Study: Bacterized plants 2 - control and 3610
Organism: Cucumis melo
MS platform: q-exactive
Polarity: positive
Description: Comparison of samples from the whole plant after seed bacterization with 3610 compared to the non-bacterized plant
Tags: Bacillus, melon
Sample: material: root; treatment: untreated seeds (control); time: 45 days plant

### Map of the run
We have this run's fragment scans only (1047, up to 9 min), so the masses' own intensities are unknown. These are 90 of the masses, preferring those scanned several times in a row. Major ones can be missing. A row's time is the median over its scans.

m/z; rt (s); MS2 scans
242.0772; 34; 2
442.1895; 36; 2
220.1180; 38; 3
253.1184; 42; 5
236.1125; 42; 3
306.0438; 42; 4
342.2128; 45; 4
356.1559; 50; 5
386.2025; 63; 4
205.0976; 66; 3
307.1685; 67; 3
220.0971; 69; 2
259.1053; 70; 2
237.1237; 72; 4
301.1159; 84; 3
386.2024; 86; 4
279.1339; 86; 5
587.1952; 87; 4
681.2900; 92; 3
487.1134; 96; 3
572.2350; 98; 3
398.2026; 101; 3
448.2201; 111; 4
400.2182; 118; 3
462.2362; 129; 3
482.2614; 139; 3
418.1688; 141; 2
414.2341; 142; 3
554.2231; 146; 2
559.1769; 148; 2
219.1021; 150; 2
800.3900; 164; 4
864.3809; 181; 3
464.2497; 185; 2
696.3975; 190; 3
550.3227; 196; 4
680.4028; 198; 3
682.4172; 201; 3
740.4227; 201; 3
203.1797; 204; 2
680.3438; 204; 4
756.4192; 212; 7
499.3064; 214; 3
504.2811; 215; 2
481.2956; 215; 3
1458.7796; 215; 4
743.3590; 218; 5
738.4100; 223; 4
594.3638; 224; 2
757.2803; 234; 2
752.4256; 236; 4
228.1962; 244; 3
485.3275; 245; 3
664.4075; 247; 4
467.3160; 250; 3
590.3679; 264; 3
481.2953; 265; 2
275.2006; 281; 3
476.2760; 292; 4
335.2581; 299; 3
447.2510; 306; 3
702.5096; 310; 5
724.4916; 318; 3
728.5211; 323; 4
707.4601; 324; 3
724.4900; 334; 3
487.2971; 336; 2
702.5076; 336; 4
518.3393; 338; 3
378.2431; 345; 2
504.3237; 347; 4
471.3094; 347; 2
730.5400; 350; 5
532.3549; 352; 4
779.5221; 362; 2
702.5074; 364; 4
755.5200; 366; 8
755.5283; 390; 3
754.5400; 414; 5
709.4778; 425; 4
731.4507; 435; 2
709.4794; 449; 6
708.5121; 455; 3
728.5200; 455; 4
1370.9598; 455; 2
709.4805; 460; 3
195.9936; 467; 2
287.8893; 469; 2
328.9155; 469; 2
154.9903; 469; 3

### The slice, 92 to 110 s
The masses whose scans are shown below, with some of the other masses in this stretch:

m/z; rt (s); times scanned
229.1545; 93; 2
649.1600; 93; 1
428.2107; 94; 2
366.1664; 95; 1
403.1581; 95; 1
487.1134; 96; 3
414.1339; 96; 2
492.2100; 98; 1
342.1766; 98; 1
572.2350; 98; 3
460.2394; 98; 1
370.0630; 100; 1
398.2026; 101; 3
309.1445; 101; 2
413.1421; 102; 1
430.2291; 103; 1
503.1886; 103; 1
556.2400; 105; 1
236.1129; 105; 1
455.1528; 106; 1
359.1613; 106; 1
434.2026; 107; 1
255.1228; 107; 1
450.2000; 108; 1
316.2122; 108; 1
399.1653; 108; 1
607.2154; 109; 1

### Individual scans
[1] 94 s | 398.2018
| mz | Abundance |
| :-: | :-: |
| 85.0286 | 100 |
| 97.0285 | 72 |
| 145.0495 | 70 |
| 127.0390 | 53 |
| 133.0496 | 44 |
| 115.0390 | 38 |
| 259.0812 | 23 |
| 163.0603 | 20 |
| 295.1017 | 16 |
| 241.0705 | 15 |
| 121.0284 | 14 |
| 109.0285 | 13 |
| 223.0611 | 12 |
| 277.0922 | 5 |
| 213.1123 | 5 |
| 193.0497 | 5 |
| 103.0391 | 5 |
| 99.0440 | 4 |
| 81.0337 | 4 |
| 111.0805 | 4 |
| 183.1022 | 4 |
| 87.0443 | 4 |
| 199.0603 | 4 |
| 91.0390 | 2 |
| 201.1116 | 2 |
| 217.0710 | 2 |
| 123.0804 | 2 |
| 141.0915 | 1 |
[M+NH4]+ of C16H28O10; a weak lead is C=C(C)CCOC1OC(COC2OCC(O)C(O)C2O)C(O)C(O)C1O or something close to it. Class: Fatty Acyls.
Ranked candidates for C16H28O10 [M+NH4]+:
  8% C=C(C)CCOC1OC(COC2OCC(O)C(O)C2O)C(O)C(O)C1O
  5% C=C(C)CCOC1OC(COC2OC(CO)C(O)C2O)C(O)C(O)C1O
  5% CCC=CCOC1OC(COC2OCC(O)C(O)C2O)C(O)C(O)C1O
  82% none of these

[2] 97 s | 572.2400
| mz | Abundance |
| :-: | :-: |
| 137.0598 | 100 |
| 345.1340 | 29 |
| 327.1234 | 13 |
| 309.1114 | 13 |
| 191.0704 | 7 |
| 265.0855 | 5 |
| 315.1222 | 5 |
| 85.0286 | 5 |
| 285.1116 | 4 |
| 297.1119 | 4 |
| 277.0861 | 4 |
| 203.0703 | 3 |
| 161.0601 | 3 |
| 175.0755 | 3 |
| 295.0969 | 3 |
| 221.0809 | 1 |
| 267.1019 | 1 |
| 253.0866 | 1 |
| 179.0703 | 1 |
Formula candidates: C32H34N3O7+, score 0.08.

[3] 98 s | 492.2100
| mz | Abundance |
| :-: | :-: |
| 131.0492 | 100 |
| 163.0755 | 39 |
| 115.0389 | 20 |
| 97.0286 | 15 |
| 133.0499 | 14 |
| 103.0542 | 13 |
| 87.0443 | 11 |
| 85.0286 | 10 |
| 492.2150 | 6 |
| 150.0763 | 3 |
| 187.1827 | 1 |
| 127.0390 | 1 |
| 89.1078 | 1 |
Ion C21H34NO12+, likely [M+NH4]+ of C21H30O12; structure open.
Ranked candidates for C21H30O12 [M+NH4]+:
  6% COc1cc(C=CCO)ccc1OC1OC(CO)C(O)C(OC2OCC(O)(CO)C2O)C1O
  4% COc1cc(C=CCOC2OC(COC3OCC(O)(CO)C3O)C(O)C(O)C2O)ccc1O
  4% COc1cc(C=CCO)ccc1OC1OC(COC2OCC(O)(CO)C2O)C(O)C(O)C1O
  86% none of these

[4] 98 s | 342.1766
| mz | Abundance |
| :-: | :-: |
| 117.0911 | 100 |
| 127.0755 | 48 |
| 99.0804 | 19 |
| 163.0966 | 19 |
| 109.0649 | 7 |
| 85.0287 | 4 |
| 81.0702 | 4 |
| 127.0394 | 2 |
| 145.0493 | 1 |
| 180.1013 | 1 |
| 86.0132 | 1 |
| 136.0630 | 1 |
Ion C13H28NO9+, likely [M+NH4]+ of C13H24O9; structure open. Class: Fatty Acyls.

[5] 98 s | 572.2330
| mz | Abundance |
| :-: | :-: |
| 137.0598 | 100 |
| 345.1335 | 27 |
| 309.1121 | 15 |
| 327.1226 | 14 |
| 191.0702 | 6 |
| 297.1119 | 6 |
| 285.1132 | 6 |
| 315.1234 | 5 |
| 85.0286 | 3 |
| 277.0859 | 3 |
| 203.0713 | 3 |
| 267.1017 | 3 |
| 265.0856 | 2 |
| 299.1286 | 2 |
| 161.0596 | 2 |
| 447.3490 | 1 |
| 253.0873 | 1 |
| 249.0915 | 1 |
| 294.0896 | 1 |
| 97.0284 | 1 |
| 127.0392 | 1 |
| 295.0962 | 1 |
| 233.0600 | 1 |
Ion C26H38NO13+, likely [M+NH4]+ of C26H34O13; structure open.
Ranked candidates for C26H34O13 [M+NH4]+:
  6% COc1cc(C2OCC(O)(Cc3ccc(OC4OC(CO)C(O)C(O)C4O)c(OC)c3)C2(O)CO)ccc1O
  4% COc1cc(CC2(O)COC(c3ccc(OC4OC(CO)C(O)C(O)C4O)c(OC)c3)C2(O)CO)ccc1O
  90% none of these

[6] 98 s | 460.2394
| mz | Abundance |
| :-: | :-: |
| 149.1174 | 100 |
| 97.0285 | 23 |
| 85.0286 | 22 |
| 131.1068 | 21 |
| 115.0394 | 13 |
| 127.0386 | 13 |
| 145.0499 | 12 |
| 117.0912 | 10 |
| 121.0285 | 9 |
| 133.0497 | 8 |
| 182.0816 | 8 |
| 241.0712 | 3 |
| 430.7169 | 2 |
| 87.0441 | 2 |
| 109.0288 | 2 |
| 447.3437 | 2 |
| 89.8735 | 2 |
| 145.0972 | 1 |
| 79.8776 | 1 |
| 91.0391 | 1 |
Ion C18H38NO12+, likely [M+NH4]+ of C18H34O12; structure open.

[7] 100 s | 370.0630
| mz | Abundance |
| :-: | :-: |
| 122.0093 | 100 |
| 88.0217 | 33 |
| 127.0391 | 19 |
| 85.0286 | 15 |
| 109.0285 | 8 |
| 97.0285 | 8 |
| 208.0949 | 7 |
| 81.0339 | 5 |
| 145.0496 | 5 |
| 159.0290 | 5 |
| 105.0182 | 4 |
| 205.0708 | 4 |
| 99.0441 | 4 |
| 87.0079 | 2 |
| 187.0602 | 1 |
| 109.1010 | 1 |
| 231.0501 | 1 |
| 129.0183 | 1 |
Ion C12H20NO8S2+, likely [M+H]+ of C12H19NO8S2; structure open. Class: Organooxygen compounds.
Ranked candidates for C12H19NO8S2 [M+H]+:
  17% CN(C)C(=S)SC1OC(COC(=O)CC(=O)O)C(O)C(O)C1O (in silico)
  83% none of these

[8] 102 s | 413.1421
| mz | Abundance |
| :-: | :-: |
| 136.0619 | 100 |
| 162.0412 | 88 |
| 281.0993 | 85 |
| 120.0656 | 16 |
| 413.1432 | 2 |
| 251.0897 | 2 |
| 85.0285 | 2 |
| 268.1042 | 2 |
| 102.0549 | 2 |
C15H20N6O8, seen as [M+H]+. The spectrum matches N6-Threonylcarbamoyladenosine, CC(O)C(NC(=O)Nc1ncnc2c1ncn2C1OC(CO)C(O)C1O)C(=O)O (MSI level 2). Belongs to Nucleosides, nucleotides, and analogues > Purine nucleosides.

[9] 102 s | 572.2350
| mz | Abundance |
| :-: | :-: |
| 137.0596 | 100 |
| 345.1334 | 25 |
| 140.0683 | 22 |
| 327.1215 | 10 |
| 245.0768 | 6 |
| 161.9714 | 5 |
Ion C26H38NO13+, likely [M+NH4]+ of C26H34O13; structure open. A better scan would help confirm this.

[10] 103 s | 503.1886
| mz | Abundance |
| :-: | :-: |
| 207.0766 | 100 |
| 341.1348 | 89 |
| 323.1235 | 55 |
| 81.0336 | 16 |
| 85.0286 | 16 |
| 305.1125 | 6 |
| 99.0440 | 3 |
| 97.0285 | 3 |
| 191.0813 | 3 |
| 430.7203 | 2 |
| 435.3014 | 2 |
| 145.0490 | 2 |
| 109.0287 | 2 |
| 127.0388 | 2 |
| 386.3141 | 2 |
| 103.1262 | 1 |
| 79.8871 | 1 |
Ion C21H31N2O12+, likely [M+H]+ of C21H30N2O12; structure open.

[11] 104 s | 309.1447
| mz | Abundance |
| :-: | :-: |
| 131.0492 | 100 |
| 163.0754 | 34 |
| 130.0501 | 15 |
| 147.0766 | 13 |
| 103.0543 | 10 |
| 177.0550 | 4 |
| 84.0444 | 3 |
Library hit: O(C)c1cc(C=CCNC(CCC(N)=O)C(=O)O)ccc1O; C15H20N2O5; [M+H]+.

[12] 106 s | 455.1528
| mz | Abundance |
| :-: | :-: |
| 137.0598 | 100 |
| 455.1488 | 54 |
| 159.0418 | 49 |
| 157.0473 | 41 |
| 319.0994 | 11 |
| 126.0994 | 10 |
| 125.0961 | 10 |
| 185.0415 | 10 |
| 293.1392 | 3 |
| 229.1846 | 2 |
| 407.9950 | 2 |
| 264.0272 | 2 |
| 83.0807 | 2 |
Formula candidates: C19H28NaO11+, score 0.74. The first would be C19H28O11 as [M+Na]+. By mass alone: 125.0961 C8H13O+.

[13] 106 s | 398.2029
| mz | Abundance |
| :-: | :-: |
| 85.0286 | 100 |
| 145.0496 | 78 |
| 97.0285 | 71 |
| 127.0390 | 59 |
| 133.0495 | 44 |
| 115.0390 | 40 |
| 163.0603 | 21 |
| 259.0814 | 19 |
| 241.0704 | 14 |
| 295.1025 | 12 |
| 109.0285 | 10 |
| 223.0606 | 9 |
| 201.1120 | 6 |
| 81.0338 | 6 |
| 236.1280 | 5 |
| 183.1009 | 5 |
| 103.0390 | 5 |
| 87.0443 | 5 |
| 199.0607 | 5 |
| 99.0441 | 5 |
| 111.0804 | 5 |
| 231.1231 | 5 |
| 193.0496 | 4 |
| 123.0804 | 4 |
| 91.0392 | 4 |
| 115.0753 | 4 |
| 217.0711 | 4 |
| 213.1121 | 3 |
[M+NH4]+ of C16H28O10; a weak lead is C=C(C)CCOC1OC(COC2OCC(O)C(O)C2O)C(O)C(O)C1O or something close to it. Class: Fatty Acyls.
Ranked candidates for C16H28O10 [M+NH4]+:
  8% C=C(C)CCOC1OC(COC2OCC(O)C(O)C2O)C(O)C(O)C1O
  5% C=C(C)CCOC1OC(COC2OC(CO)C(O)C2O)C(O)C(O)C1O
  5% CCC=CCOC1OC(COC2OCC(O)C(O)C2O)C(O)C(O)C1O
  82% none of these

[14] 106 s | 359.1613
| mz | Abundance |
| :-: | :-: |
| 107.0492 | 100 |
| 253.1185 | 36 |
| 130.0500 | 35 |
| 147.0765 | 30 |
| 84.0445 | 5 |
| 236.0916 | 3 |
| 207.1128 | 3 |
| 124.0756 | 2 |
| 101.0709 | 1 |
Ion C19H23N2O5+, likely [M+H]+ of C19H22N2O5; structure open. Class: Carboxylic acids and derivatives.

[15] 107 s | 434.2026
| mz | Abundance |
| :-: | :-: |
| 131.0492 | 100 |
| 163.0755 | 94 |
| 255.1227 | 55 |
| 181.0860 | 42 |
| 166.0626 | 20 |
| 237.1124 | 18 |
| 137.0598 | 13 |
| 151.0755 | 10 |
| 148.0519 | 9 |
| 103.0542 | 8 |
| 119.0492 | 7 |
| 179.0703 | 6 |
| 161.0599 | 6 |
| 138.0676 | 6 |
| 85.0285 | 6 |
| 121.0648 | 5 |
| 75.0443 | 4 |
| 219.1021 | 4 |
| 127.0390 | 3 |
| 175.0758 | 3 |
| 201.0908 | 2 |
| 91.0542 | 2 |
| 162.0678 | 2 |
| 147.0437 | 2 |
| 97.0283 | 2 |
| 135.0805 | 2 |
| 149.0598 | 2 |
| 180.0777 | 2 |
[M+NH4]+ of C19H28O10; a weak lead is COc1cc(C=CCO)ccc1OC(CO)COC1OC(CO)C(O)C(O)C1O or something close to it.
Ranked candidates for C19H28O10 [M+NH4]+:
  28% COc1cc(C=CCO)ccc1OC(CO)COC1OC(CO)C(O)C(O)C1O
  13% COc1cc(C=CCOC(CO)COC2OC(CO)C(O)C(O)C2O)ccc1O
  59% none of these

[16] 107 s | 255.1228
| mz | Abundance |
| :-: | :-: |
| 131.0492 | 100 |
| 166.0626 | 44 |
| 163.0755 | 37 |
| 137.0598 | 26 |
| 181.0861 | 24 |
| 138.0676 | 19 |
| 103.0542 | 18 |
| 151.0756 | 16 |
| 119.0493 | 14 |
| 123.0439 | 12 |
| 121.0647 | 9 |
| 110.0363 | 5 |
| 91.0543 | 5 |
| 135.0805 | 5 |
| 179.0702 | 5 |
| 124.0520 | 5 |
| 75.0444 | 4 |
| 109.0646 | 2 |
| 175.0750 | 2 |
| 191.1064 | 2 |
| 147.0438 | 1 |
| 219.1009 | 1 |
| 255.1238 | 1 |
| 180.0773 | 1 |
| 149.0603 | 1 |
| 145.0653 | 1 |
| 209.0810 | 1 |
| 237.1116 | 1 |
The ion is C13H19O5+.

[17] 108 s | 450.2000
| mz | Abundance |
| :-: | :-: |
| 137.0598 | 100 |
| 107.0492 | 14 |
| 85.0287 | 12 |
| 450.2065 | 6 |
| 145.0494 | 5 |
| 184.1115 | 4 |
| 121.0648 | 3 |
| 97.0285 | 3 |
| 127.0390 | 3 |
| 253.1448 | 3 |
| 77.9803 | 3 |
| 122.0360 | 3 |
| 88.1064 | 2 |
[M+NH4]+ of C19H28O11; a weak lead is Benzyl gentiobioside, OCC1OC(OCC2OC(OCc3ccccc3)C(O)C(O)C2O)C(O)C(O)C1O or something close to it.

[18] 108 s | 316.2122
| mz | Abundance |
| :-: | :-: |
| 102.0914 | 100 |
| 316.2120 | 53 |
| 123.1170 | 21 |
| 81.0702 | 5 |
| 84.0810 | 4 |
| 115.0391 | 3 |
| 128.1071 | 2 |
Ion C16H30NO5+, likely [M+H]+ of C16H29NO5; structure open. Class: Fatty Acyls.
Ranked candidates for C16H29NO5 [M+H]+:
  11% COC(=O)CCC(=O)OCCN1C(C)(C)CC(O)CC1(C)C
  3% CC1(C)CC(OC(=O)CCCC(=O)O)CC(C)(C)N1CCO (in silico)
  3% COC(=O)CCC(=O)OC1CC(C)(C)N(CCO)C(C)(C)C1 (in silico)
  83% none of these

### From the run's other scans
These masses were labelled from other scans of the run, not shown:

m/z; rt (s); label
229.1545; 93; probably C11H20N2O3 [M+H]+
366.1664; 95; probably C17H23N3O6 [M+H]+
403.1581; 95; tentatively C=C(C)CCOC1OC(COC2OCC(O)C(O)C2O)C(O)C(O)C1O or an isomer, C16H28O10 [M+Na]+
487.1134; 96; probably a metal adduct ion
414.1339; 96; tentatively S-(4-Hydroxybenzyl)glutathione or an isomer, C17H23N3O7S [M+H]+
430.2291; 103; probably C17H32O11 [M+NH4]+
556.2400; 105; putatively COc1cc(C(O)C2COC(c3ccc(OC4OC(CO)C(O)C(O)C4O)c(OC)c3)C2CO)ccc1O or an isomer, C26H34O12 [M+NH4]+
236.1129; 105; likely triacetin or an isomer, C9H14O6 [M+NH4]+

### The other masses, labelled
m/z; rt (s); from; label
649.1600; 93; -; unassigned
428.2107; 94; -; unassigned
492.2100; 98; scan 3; probably C21H30O12 [M+NH4]+
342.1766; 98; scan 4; probably C13H24O9 [M+NH4]+
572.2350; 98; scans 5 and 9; probably C26H34O13 [M+NH4]+
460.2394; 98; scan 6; probably C18H34O12 [M+NH4]+
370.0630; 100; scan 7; probably C12H19NO8S2 [M+H]+
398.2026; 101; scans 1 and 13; tentatively C=C(C)CCOC1OC(COC2OCC(O)C(O)C2O)C(O)C(O)C1O or an isomer, C16H28O10 [M+NH4]+
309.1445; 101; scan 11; putatively COc1cc(C=CCNC(CCC(N)=O)C(=O)O)ccc1O, C15H20N2O5 [M+H]+
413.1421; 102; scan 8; putatively N6-Threonylcarbamoyladenosine, C15H20N6O8 [M+H]+
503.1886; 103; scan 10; probably C21H30N2O12 [M+H]+
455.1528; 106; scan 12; unassigned
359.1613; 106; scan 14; probably C19H22N2O5 [M+H]+
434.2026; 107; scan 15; tentatively COc1cc(C=CCO)ccc1OC(CO)COC1OC(CO)C(O)C(O)C1O or an isomer, C19H28O10 [M+NH4]+
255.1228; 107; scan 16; C13H19O5+
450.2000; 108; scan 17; tentatively Benzyl gentiobioside or an isomer, C19H28O11 [M+NH4]+
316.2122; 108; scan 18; probably C16H29NO5 [M+H]+
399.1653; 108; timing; probably [M+H-H2O]+ of the molecule that gives 434.2026 (tentatively COc1cc(C=CCO)ccc1OC(CO)COC1OC(CO)C(O)C(O)C1O or an isomer)
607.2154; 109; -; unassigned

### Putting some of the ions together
- At 107 s, 2 masses probably come from one molecule, tentatively COc1cc(C=CCO)ccc1OC(CO)COC1OC(CO)C(O)C(O)C1O or an isomer (C19H28O10): 434.2026 [M+NH4]+ and 399.1653 [M+H-H2O]+.